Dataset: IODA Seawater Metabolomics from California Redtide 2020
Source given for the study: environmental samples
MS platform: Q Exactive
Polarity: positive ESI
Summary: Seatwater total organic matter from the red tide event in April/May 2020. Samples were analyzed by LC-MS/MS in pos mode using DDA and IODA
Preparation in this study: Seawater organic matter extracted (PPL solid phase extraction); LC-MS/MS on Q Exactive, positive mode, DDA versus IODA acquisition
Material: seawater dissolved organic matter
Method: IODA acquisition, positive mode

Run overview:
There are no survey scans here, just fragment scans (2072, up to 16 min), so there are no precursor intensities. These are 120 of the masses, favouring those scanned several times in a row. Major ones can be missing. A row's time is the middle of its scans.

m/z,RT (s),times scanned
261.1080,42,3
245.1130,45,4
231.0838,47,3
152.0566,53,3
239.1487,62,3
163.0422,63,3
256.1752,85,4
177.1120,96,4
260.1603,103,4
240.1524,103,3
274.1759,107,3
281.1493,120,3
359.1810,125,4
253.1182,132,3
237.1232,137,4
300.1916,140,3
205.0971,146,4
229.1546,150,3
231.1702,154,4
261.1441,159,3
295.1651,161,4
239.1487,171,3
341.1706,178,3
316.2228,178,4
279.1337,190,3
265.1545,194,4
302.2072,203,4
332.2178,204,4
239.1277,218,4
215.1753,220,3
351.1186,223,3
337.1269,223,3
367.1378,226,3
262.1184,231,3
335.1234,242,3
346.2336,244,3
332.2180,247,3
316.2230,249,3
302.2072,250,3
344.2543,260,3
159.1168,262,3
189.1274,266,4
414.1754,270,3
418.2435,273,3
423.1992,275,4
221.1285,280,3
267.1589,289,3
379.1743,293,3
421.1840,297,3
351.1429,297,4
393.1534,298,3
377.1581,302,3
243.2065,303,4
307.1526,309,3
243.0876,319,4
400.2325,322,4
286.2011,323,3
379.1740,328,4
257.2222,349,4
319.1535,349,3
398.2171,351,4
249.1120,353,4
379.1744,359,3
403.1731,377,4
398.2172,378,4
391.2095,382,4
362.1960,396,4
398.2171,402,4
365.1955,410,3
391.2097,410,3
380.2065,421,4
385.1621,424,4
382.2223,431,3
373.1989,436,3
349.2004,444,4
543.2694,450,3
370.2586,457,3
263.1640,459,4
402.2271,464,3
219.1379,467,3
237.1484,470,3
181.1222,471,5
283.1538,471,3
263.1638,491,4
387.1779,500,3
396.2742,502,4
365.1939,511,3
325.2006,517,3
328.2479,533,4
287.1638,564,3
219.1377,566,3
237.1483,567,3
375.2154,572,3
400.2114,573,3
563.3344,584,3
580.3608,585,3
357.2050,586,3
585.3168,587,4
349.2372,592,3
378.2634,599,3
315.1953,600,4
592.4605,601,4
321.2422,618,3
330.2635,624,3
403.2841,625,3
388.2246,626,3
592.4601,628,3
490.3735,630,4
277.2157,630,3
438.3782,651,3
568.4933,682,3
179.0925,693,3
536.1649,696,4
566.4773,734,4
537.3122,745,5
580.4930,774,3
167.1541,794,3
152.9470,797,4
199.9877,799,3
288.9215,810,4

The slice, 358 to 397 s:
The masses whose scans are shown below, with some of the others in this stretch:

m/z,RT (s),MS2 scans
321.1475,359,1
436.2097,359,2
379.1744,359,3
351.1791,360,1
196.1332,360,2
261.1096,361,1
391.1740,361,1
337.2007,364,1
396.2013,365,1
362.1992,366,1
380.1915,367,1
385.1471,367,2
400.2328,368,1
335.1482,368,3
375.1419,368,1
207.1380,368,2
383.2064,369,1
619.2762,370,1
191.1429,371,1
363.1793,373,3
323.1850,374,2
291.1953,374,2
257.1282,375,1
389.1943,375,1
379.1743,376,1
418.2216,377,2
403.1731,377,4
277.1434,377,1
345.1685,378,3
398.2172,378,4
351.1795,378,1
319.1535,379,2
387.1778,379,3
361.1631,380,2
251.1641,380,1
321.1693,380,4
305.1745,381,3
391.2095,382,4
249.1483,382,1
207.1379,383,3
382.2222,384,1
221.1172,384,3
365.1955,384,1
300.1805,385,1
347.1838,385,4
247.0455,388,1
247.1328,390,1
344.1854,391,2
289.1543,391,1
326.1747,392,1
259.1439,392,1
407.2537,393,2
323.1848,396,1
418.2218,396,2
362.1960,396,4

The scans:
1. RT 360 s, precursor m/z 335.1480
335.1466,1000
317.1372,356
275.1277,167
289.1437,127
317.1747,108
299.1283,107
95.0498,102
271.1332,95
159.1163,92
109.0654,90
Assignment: Losses from the precursor: H2O to 317.1372, 2 H2O to 299.1283, CH2O2 to 289.1437, C2H4O2 to 275.1277. Small ions: 109.0654 C7H9O+, 95.0498 C6H7O+.

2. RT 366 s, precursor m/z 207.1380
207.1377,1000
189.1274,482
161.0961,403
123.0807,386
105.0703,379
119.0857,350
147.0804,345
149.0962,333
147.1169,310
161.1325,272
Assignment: Composition C13H19O2+; not identified further. Estimated probability 1.00.
Assigned peaks:
  105.0703 = C8H9+ (C5H10O2 lost)
  119.0857 = C9H11+ (C4H8O2 lost)
  147.0804 = C10H11O+ (C3H8O lost)
  147.1169 = C11H15+ (C2H4O2 lost)
  149.0962 = C10H13O+ (C3H6O lost)
  161.0961 = C11H13O+ (C2H6O lost)
  161.1325 = C12H17+ (CH2O2 lost)
  189.1274 = C13H17O+ (H2O lost)
  207.1377 = C13H19O2+ (precursor)

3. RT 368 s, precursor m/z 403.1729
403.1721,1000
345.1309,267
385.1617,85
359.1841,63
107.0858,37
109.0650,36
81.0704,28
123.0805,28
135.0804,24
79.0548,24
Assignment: C20H28NaO7+; most likely C20H28O7 as [M+Na]+. No structure assigned. Estimated probability 0.90.
Assigned peaks:
  79.0548 = C6H7+
  81.0704 = C6H9+
  107.0858 = C8H11+
  109.0650 = C7H9O+
  345.1309 = C17H22NaO6+ (C3H6O lost)
  359.1841 = C19H28NaO5+ (CO2 lost)
  385.1617 = C20H26NaO6+ (H2O lost)
  403.1721 = C20H28NaO7+ (precursor)

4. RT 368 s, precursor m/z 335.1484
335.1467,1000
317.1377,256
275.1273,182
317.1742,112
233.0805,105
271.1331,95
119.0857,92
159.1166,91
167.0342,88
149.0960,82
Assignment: Losses from the precursor: H2O to 317.1377, C2H4O2 to 275.1273, CH2O2 + H2O to 271.1331, C6H8O6 to 159.1166. Small ions: 159.1166 C12H15+, 149.0960 C10H13O+, 119.0857 C9H11+.

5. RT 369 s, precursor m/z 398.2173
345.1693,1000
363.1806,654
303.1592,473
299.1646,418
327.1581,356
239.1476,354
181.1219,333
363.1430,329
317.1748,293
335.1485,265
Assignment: Comes out with scan 3, and the two masses fit one molecule, C20H28O7, as [M+Na]+ there and [M+NH4]+ here. The ion is then C20H32NO7+.
Assigned peaks:
  181.1219 = C11H17O2+
  299.1646 = C19H23O3+
  303.1592 = C18H23O4+
  317.1748 = C19H25O4+
  335.1485 = C18H23O6+
  345.1693 = C20H25O5+ (2 H2O + NH3 lost)
  363.1806 = C20H27O6+ (H2O + NH3 lost)

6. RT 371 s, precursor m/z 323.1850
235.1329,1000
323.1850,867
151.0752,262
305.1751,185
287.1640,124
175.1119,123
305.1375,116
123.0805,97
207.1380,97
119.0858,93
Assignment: Composition C18H27O5+; not identified further. Estimated probability 1.00.
Assigned peaks:
  119.0858 = C9H11+
  151.0752 = C9H11O2+ (C9H16O3 lost)
  175.1119 = C12H15O+ (C6H12O4 lost)
  207.1380 = C13H19O2+ (C5H8O3 lost)
  235.1329 = C14H19O3+ (C4H8O2 lost)
  287.1640 = C18H23O3+ (2 H2O lost)
  305.1751 = C18H25O4+ (H2O lost)
  323.1850 = C18H27O5+ (precursor)

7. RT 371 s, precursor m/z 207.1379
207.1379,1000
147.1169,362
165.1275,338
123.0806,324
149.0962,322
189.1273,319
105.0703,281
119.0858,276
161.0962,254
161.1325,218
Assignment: Composition C13H19O2+; not identified further. Estimated probability 1.00.
Assigned peaks:
  105.0703 = C8H9+ (C5H10O2 lost)
  119.0858 = C9H11+ (C4H8O2 lost)
  147.1169 = C11H15+ (C2H4O2 lost)
  149.0962 = C10H13O+ (C3H6O lost)
  161.0962 = C11H13O+ (C2H6O lost)
  161.1325 = C12H17+ (CH2O2 lost)
  165.1275 = C11H17O+ (C2H2O lost)
  189.1273 = C13H17O+ (H2O lost)
  207.1379 = C13H19O2+ (precursor)

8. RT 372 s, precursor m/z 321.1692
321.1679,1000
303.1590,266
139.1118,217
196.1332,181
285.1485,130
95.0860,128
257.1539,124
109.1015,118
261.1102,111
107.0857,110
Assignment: Losses from the precursor: H2O to 303.1590, 2 H2O to 285.1485, CH2O2 + H2O to 257.1539. Small ions: 139.1118 C9H15O+, 109.1015 C8H13+, 107.0857 C8H11+, 95.0860 C7H11+.

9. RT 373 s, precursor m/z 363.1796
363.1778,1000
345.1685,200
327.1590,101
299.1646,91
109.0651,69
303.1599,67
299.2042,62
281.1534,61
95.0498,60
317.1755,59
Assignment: Losses from the precursor: 2 H2O to 327.1590, CH2O2 to 317.1755, C2H4O2 to 303.1599, CH2O2 + H2O to 299.1646. Small ions: 109.0651 C7H9O+, 95.0498 C6H7O+.

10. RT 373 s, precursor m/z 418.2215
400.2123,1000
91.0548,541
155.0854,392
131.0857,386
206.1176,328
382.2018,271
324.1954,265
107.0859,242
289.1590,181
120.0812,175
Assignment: Composition C23H32NO6+; not identified further. Estimated probability 0.99.
Assigned peaks:
  91.0548 = C7H7+
  107.0859 = C8H11+
  120.0812 = C8H10N+
  155.0854 = C12H11+
  206.1176 = C12H16NO2+
  289.1590 = C21H21O+
  324.1954 = C21H26NO2+ (C2H6O4 lost)
  382.2018 = C23H28NO4+ (2 H2O lost)
  400.2123 = C23H30NO5+ (H2O lost)

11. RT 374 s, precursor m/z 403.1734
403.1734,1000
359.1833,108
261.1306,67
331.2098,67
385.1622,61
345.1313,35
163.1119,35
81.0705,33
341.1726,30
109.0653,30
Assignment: C20H28NaO7+; most likely C20H28O7 as [M+Na]+. No structure assigned. Estimated probability 0.77.
Assigned peaks:
  81.0705 = C6H9+
  109.0653 = C7H9O+
  163.1119 = C11H15O+
  261.1306 = C10H22NaO6+ (C10H6O lost)
  341.1726 = C19H26NaO4+ (CH2O3 lost)
  345.1313 = C17H22NaO6+ (C3H6O lost)
  359.1833 = C19H28NaO5+ (CO2 lost)
  385.1622 = C20H26NaO6+ (H2O lost)
  403.1734 = C20H28NaO7+ (precursor)

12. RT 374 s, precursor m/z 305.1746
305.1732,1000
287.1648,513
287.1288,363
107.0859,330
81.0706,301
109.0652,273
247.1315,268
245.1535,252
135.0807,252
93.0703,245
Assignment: Composition C18H25O4+; not identified further. Estimated probability 1.00.
Assigned peaks:
  81.0706 = C6H9+
  93.0703 = C7H9+
  107.0859 = C8H11+ (C10H14O4 lost)
  109.0652 = C7H9O+ (C11H16O3 lost)
  245.1535 = C16H21O2+ (C2H4O2 lost)
  287.1648 = C18H23O3+ (H2O lost)
  305.1732 = C18H25O4+ (precursor)

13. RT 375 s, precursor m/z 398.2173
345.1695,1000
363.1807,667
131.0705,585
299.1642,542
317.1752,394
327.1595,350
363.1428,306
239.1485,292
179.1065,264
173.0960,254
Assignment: Elutes with scan 3, and together they fit one molecule, C20H28O7, as [M+Na]+ there and [M+NH4]+ here. That would make the ion C20H32NO7+.
Assigned peaks:
  131.0705 = C6H11O3+
  173.0960 = C12H13O+
  179.1065 = C11H15O2+
  239.1485 = C10H23O6+ (C10H9NO lost)
  299.1642 = C19H23O3+
  317.1752 = C19H25O4+
  327.1595 = C20H23O4+
  345.1695 = C20H25O5+ (2 H2O + NH3 lost)
  363.1807 = C20H27O6+ (H2O + NH3 lost)

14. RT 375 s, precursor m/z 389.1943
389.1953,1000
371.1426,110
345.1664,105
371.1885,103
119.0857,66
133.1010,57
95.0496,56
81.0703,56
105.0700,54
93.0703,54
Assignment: Tentative composition C20H30NaO6+. A better scan would help confirm this. Estimated probability 0.65.
Assigned peaks:
  81.0703 = C6H9+
  93.0703 = C7H9+
  95.0496 = C6H7O+
  105.0700 = C8H9+
  119.0857 = C9H11+
  345.1664 = C18H26NaO5+ (C2H4O lost)
  389.1953 = C20H30NaO6+ (precursor)

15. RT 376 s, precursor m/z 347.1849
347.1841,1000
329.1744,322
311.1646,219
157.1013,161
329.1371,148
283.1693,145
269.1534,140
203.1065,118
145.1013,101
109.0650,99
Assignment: Composition C20H27O5+; not identified further. Estimated probability 1.00.
Assigned peaks:
  109.0650 = C7H9O+
  157.1013 = C12H13+ (C8H14O5 lost)
  203.1065 = C13H15O2+ (C7H12O3 lost)
  269.1534 = C18H21O2+ (C2H6O3 lost)
  283.1693 = C19H23O2+ (CH2O2 + H2O lost)
  311.1646 = C20H23O3+ (2 H2O lost)
  329.1744 = C20H25O4+ (H2O lost)
  347.1841 = C20H27O5+ (precursor)

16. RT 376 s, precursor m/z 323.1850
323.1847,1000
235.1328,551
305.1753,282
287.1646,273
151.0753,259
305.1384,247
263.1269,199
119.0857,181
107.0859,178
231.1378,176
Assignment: Composition C18H27O5+; not identified further. Estimated probability 1.00.
Assigned peaks:
  107.0859 = C8H11+
  119.0857 = C9H11+
  151.0753 = C9H11O2+ (C9H16O3 lost)
  231.1378 = C15H19O2+ (C3H8O3 lost)
  235.1328 = C14H19O3+ (C4H8O2 lost)
  287.1646 = C18H23O3+ (2 H2O lost)
  305.1753 = C18H25O4+ (H2O lost)
  323.1847 = C18H27O5+ (precursor)

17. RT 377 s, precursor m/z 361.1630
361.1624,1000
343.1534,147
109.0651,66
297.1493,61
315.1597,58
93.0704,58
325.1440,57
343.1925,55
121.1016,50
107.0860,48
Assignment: Losses from the precursor: H2O to 343.1534. Tentative formulas, best first: C20H25O6+ 0.81. The first would be C20H24O6 as [M+H]+. If C20H25O6+: peaks explained: 343.1534 C20H23O5+, 325.1440 C20H21O4+, 315.1597 C19H23O4+, 297.1493 C19H21O3+, 109.0651 C7H9O+, 107.0860 C8H11+, 93.0704 C7H9+.

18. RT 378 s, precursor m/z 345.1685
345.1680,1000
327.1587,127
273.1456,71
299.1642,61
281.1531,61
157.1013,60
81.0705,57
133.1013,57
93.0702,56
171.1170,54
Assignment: Losses from the precursor: H2O to 327.1587, CH2O2 to 299.1642, CH2O2 + H2O to 281.1531. Small ions: 171.1170 C13H15+, 157.1013 C12H13+, 93.0702 C7H9+, 81.0705 C6H9+.

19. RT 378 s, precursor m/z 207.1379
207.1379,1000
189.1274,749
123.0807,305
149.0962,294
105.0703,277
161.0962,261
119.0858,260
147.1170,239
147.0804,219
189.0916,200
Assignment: Composition C13H19O2+; not identified further. Estimated probability 1.00.
Assigned peaks:
  105.0703 = C8H9+ (C5H10O2 lost)
  119.0858 = C9H11+ (C4H8O2 lost)
  147.0804 = C10H11O+ (C3H8O lost)
  147.1170 = C11H15+ (C2H4O2 lost)
  149.0962 = C10H13O+ (C3H6O lost)
  161.0962 = C11H13O+ (C2H6O lost)
  189.1274 = C13H17O+ (H2O lost)
  207.1379 = C13H19O2+ (precursor)

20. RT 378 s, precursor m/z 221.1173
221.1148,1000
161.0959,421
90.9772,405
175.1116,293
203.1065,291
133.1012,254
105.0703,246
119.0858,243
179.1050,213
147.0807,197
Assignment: Losses from the precursor: H2O to 203.1065, CH2O2 to 175.1116, C2H4O2 to 161.0959. Small ions: 119.0858 C9H11+, 105.0703 C8H9+.

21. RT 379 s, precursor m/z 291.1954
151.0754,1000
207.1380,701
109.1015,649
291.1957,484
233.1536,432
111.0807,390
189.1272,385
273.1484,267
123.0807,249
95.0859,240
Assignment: Composition C18H27O3+; not identified further. Estimated probability 0.99.
Assigned peaks:
  95.0859 = C7H11+ (C11H16O3 lost)
  109.1015 = C8H13+ (C10H14O3 lost)
  111.0807 = C7H11O+ (C11H16O2 lost)
  151.0754 = C9H11O2+ (C9H16O lost)
  189.1272 = C13H17O+ (C5H10O2 lost)
  207.1380 = C13H19O2+ (C5H8O lost)
  233.1536 = C15H21O2+ (C3H6O lost)
  291.1957 = C18H27O3+ (precursor)

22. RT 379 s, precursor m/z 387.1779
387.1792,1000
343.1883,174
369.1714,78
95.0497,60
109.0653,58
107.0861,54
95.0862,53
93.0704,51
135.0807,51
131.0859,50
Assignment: C20H28NaO6+; most likely C20H28O6 as [M+Na]+. No structure assigned. Estimated probability 0.93.
Assigned peaks:
  93.0704 = C7H9+
  95.0497 = C6H7O+
  95.0862 = C7H11+
  107.0861 = C8H11+
  109.0653 = C7H9O+
  343.1883 = C19H28NaO4+ (CO2 lost)
  387.1792 = C20H28NaO6+ (precursor)

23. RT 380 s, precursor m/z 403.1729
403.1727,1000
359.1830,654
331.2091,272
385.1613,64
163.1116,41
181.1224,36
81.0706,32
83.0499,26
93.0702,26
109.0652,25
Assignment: C20H28NaO7+; most likely C20H28O7 as [M+Na]+. No structure assigned. Estimated probability 0.80.
Assigned peaks:
  81.0706 = C6H9+
  163.1116 = C11H15O+
  181.1224 = C11H17O2+
  359.1830 = C19H28NaO5+ (CO2 lost)
  385.1613 = C20H26NaO6+ (H2O lost)
  403.1727 = C20H28NaO7+ (precursor)

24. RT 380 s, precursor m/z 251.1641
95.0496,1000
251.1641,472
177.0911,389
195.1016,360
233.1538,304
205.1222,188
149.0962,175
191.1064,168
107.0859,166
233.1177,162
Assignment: C15H23O3+; most likely C15H22O3 as [M+H]+. No structure assigned. Estimated probability 0.77.
Assigned peaks:
  95.0496 = C6H7O+ (C9H16O2 lost)
  107.0859 = C8H11+ (C7H12O3 lost)
  149.0962 = C10H13O+ (C5H10O2 lost)
  177.0911 = C11H13O2+ (C4H10O lost)
  191.1064 = C12H15O2+ (C3H8O lost)
  195.1016 = C11H15O3+ (C4H8 lost)
  205.1222 = C13H17O2+ (C2H6O lost)
  233.1538 = C15H21O2+ (H2O lost)
  251.1641 = C15H23O3+ (precursor)

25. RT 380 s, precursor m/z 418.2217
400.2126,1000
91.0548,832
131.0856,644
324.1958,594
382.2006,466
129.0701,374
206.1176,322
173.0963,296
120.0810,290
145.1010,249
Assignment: Composition C23H32NO6+; not identified further. Estimated probability 0.99.
Assigned peaks:
  91.0548 = C7H7+
  120.0810 = C8H10N+
  129.0701 = C10H9+
  173.0963 = C12H13O+
  206.1176 = C12H16NO2+
  324.1958 = C21H26NO2+ (C2H6O4 lost)
  382.2006 = C23H28NO4+ (2 H2O lost)
  400.2126 = C23H30NO5+ (H2O lost)

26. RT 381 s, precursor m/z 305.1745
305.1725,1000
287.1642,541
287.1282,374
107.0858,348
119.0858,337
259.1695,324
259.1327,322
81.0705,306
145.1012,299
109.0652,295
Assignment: Composition C18H25O4+; not identified further. Estimated probability 1.00.
Assigned peaks:
  81.0705 = C6H9+
  107.0858 = C8H11+ (C10H14O4 lost)
  109.0652 = C7H9O+ (C11H16O3 lost)
  119.0858 = C9H11+ (C9H14O4 lost)
  259.1327 = C16H19O3+ (C2H6O lost)
  259.1695 = C17H23O2+ (CH2O2 lost)
  287.1642 = C18H23O3+ (H2O lost)
  305.1725 = C18H25O4+ (precursor)

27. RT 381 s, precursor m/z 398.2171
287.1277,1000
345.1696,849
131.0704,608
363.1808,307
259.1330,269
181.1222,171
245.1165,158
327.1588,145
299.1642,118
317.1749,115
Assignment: This mass peaks at the same time as that of scan 3, and the two masses fit one molecule, C20H28O7, as [M+Na]+ there and [M+NH4]+ here. The ion is then C20H32NO7+.
Assigned peaks:
  131.0704 = C6H11O3+
  181.1222 = C11H17O2+
  287.1277 = C17H19O4+
  299.1642 = C19H23O3+
  317.1749 = C19H25O4+
  327.1588 = C20H23O4+
  345.1696 = C20H25O5+ (2 H2O + NH3 lost)
  363.1808 = C20H27O6+ (H2O + NH3 lost)

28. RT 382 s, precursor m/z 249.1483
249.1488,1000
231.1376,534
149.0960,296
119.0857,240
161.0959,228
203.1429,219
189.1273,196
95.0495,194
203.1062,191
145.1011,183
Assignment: Composition C15H21O3+; not identified further. Estimated probability 1.00.
Chance of each structure for C15H20O3 [M+H]+:
  parthenolide, C=C1C(=O)OC2C1CCC(C)=CCCC1(C)OC21 44%
  Glechomafuran, Cc1coc2c1CC1OC1(C)CCC1OC1(C)C2 3%
  none of these 53%
Assigned peaks:
  95.0495 = C6H7O+ (C9H14O2 lost)
  119.0857 = C9H11+ (C6H10O3 lost)
  149.0960 = C10H13O+ (C5H8O2 lost)
  161.0959 = C11H13O+ (C4H8O2 lost)
  189.1273 = C13H17O+ (C2H4O2 lost)
  203.1062 = C13H15O2+ (C2H6O lost)
  203.1429 = C14H19O+ (CH2O2 lost)
  231.1376 = C15H19O2+ (H2O lost)
  249.1488 = C15H21O3+ (precursor)

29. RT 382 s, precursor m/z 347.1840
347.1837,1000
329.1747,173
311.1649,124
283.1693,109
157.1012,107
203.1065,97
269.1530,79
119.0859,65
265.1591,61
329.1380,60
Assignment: Composition C20H27O5+; not identified further. Estimated probability 1.00.
Assigned peaks:
  119.0859 = C9H11+
  157.1012 = C12H13+ (C8H14O5 lost)
  203.1065 = C13H15O2+ (C7H12O3 lost)
  265.1591 = C19H21O+
  269.1530 = C18H21O2+ (C2H6O3 lost)
  283.1693 = C19H23O2+ (CH2O2 + H2O lost)
  311.1649 = C20H23O3+ (2 H2O lost)
  329.1747 = C20H25O4+ (H2O lost)
  347.1837 = C20H27O5+ (precursor)

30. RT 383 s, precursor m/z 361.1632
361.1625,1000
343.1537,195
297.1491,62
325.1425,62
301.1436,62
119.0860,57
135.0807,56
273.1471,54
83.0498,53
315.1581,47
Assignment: Losses from the precursor: H2O to 343.1537, 2 H2O to 325.1425, CH2O2 to 315.1581, C2H4O2 to 301.1436. Small ions: 119.0860 C9H11+, 83.0498 C5H7O+. Tentative formulas, best first: C12H29N2O8S+ 0.16; C15H26ClN4O4+ 0.16.

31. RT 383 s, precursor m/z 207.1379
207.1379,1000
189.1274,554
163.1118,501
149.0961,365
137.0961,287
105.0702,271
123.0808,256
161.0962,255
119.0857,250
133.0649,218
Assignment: Composition C13H19O2+; not identified further. Estimated probability 1.00.
Assigned peaks:
  105.0702 = C8H9+ (C5H10O2 lost)
  119.0857 = C9H11+ (C4H8O2 lost)
  133.0649 = C9H9O+ (C4H10O lost)
  137.0961 = C9H13O+ (C4H6O lost)
  149.0961 = C10H13O+ (C3H6O lost)
  161.0962 = C11H13O+ (C2H6O lost)
  163.1118 = C11H15O+ (C2H4O lost)
  189.1274 = C13H17O+ (H2O lost)
  207.1379 = C13H19O2+ (precursor)

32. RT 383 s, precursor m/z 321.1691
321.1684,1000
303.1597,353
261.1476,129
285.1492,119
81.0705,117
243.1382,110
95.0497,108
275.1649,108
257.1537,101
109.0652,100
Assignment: Composition C18H25O5+; not identified further. Estimated probability 0.99.
Assigned peaks:
  81.0705 = C6H9+
  95.0497 = C6H7O+
  109.0652 = C7H9O+
  243.1382 = C16H19O2+ (C2H6O3 lost)
  257.1537 = C17H21O2+ (CH2O2 + H2O lost)
  275.1649 = C17H23O3+ (CH2O2 lost)
  285.1492 = C18H21O3+ (2 H2O lost)
  303.1597 = C18H23O4+ (H2O lost)
  321.1684 = C18H25O5+ (precursor)

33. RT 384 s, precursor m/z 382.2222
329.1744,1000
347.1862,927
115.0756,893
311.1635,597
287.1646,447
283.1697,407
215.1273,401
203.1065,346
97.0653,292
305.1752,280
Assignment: Appears at about the same time as scan 22, and the two masses fit one molecule, C20H28O6, as [M+Na]+ there and [M+NH4]+ here. So this ion is probably C20H32NO6+.
Assigned peaks:
  97.0653 = C6H9O+
  115.0756 = C6H11O2+
  203.1065 = C13H15O2+ (C7H17NO4 lost)
  215.1273 = C11H19O4+ (C9H13NO2 lost)
  283.1697 = C19H23O2+
  287.1646 = C18H23O3+
  305.1752 = C18H25O4+ (C2H7NO2 lost)
  311.1635 = C20H23O3+
  329.1744 = C20H25O4+ (2 H2O + NH3 lost)
  347.1862 = C20H27O5+ (H2O + NH3 lost)

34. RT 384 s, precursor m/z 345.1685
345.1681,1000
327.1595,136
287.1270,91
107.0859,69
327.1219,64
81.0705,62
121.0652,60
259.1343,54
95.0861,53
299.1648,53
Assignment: Tentative composition C20H25O5+. Estimated probability 0.90.
Assigned peaks:
  81.0705 = C6H9+
  95.0861 = C7H11+
  107.0859 = C8H11+
  121.0652 = C8H9O+
  299.1648 = C19H23O3+ (CH2O2 lost)
  327.1595 = C20H23O4+ (H2O lost)
  345.1681 = C20H25O5+ (precursor)

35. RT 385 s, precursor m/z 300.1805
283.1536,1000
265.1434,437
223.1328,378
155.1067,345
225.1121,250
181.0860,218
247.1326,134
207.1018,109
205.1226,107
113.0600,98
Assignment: C15H26NO5+; most likely C15H22O5 as [M+NH4]+. No structure assigned. Estimated probability 0.99.
Assigned peaks:
  113.0600 = C6H9O2+ (C9H17NO3 lost)
  155.1067 = C9H15O2+ (C6H11NO3 lost)
  181.0860 = C10H13O3+ (C5H13NO2 lost)
  205.1226 = C13H17O2+
  207.1018 = C12H15O3+
  223.1328 = C13H19O3+ (C2H7NO2 lost)
  225.1121 = C12H17O4+ (C3H9NO lost)
  247.1326 = C15H19O3+ (2 H2O + NH3 lost)
  265.1434 = C15H21O4+ (H2O + NH3 lost)
  283.1536 = C15H23O5+ (NH3 lost)

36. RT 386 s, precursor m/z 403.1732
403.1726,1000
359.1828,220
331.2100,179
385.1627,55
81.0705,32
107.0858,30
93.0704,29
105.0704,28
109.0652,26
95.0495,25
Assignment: C20H28NaO7+; most likely C20H28O7 as [M+Na]+. No structure assigned. Estimated probability 0.80.
Assigned peaks:
  81.0705 = C6H9+
  93.0704 = C7H9+
  95.0495 = C6H7O+
  105.0704 = C8H9+
  107.0858 = C8H11+
  109.0652 = C7H9O+
  359.1828 = C19H28NaO5+ (CO2 lost)
  385.1627 = C20H26NaO6+ (H2O lost)
  403.1726 = C20H28NaO7+ (precursor)

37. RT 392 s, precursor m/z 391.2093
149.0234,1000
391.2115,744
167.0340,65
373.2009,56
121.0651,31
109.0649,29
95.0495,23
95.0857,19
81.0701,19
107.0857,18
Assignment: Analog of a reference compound (CC1CCC2C(C)(C)C(O)C(O)CC2(C)C12Cc1c(O)cc(CO)c(C=O)c1O2); mass difference -14.0157, -CH2. So [M+H]+ of C22H30O6. Treat the relationship as a lead only.
Assigned peaks:
  81.0701 = C6H9+
  95.0495 = C6H7O+
  95.0857 = C7H11+
  107.0857 = C8H11+
  149.0234 = C8H5O3+
  167.0340 = C8H7O4+
  391.2115 = C22H31O6+ (precursor)

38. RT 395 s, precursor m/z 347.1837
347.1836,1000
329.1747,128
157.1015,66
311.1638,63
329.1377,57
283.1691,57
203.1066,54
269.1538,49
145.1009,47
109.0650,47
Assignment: Losses from the precursor: H2O to 329.1747, 2 H2O to 311.1638, CH2O2 + H2O to 283.1691. Tentative formulas, best first: C20H27O5+ 0.89. If C20H27O5+: assigned product ions: 329.1747 C20H25O4+, 311.1638 C20H23O3+, 283.1691 C19H23O2+, 269.1538 C18H21O2+, 203.1066 C13H15O2+, 157.1015 C12H13+, 109.0650 C7H9O+. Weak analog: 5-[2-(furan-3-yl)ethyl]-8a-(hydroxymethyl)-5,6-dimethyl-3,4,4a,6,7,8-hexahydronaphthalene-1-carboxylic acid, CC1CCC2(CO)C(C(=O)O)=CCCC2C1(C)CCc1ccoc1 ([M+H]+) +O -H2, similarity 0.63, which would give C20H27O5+.

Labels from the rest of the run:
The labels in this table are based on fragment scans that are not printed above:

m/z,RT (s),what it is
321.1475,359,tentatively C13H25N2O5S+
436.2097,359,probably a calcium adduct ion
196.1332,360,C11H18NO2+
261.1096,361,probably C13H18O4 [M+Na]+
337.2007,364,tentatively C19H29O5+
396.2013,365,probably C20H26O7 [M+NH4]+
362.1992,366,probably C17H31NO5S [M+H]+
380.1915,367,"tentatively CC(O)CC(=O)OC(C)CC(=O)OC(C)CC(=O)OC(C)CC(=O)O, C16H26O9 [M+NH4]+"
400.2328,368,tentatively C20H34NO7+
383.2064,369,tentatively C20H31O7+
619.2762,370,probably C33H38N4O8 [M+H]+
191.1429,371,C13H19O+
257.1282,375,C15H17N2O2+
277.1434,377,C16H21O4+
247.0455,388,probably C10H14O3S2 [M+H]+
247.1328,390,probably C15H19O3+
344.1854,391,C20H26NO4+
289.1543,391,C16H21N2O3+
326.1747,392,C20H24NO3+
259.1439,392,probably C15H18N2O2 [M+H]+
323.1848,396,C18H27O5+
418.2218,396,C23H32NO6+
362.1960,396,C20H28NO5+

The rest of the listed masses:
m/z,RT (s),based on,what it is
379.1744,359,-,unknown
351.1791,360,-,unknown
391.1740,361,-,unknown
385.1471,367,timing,probably [M+Na]+ of the molecule that gives 380.1915 (C16H26O9)
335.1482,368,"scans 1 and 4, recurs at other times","unknown (perhaps background, or a peak's tail)"
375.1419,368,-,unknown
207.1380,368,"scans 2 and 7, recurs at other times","C13H19O2+ (perhaps background, or a peak's tail)"
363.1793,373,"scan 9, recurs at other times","unknown (perhaps background, or a peak's tail)"
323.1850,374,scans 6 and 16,C18H27O5+
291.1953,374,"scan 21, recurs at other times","C18H27O3+ (perhaps background, or a peak's tail)"
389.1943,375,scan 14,tentatively C20H30NaO6+
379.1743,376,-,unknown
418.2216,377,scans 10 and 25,C23H32NO6+
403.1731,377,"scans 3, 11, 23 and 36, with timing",probably [M+Na]+ of the molecule that gives 398.2172 (C20H28O7)
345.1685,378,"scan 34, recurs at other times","tentatively C20H25O5+ (perhaps background, or a peak's tail)"
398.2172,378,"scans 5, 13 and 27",probably C20H28O7 [M+NH4]+
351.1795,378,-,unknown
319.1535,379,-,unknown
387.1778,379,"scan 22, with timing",probably [M+Na]+ of the molecule that gives 382.2222 (C20H28O6)
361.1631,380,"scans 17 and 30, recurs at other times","unknown (perhaps background, or a peak's tail)"
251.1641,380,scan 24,probably C15H22O3 [M+H]+
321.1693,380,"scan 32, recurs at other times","C18H25O5+ (perhaps background, or a peak's tail)"
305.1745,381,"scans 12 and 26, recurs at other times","C18H25O4+ (perhaps background, or a peak's tail)"
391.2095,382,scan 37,probably C22H30O6 [M+H]+
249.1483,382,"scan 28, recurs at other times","C15H21O3+ (perhaps background, or a peak's tail)"
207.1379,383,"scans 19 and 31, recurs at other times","C13H19O2+ (perhaps background, or a peak's tail)"
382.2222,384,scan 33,probably C20H28O6 [M+NH4]+
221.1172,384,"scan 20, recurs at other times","unknown (perhaps background, or a peak's tail)"
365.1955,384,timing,probably [M+H]+ of the molecule that gives 382.2222 (C20H28O6)
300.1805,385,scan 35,probably C15H22O5 [M+NH4]+
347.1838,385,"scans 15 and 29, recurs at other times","C20H27O5+ (perhaps background, or a peak's tail)"
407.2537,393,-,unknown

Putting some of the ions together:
- At 367 s, 2 masses probably come from one molecule, tentatively CC(O)CC(=O)OC(C)CC(=O)OC(C)CC(=O)OC(C)CC(=O)O (C16H26O9): 380.1915 [M+NH4]+ and 385.1471 [M+Na]+.
- At 378 s, 2 masses probably come from one molecule, C20H28O7: 398.2172 [M+NH4]+ and 403.1731 [M+Na]+.
- At 384 s, 3 masses probably come from one molecule, C20H28O6: 382.2222 [M+NH4]+, 365.1955 [M+H]+ and 387.1778 [M+Na]+.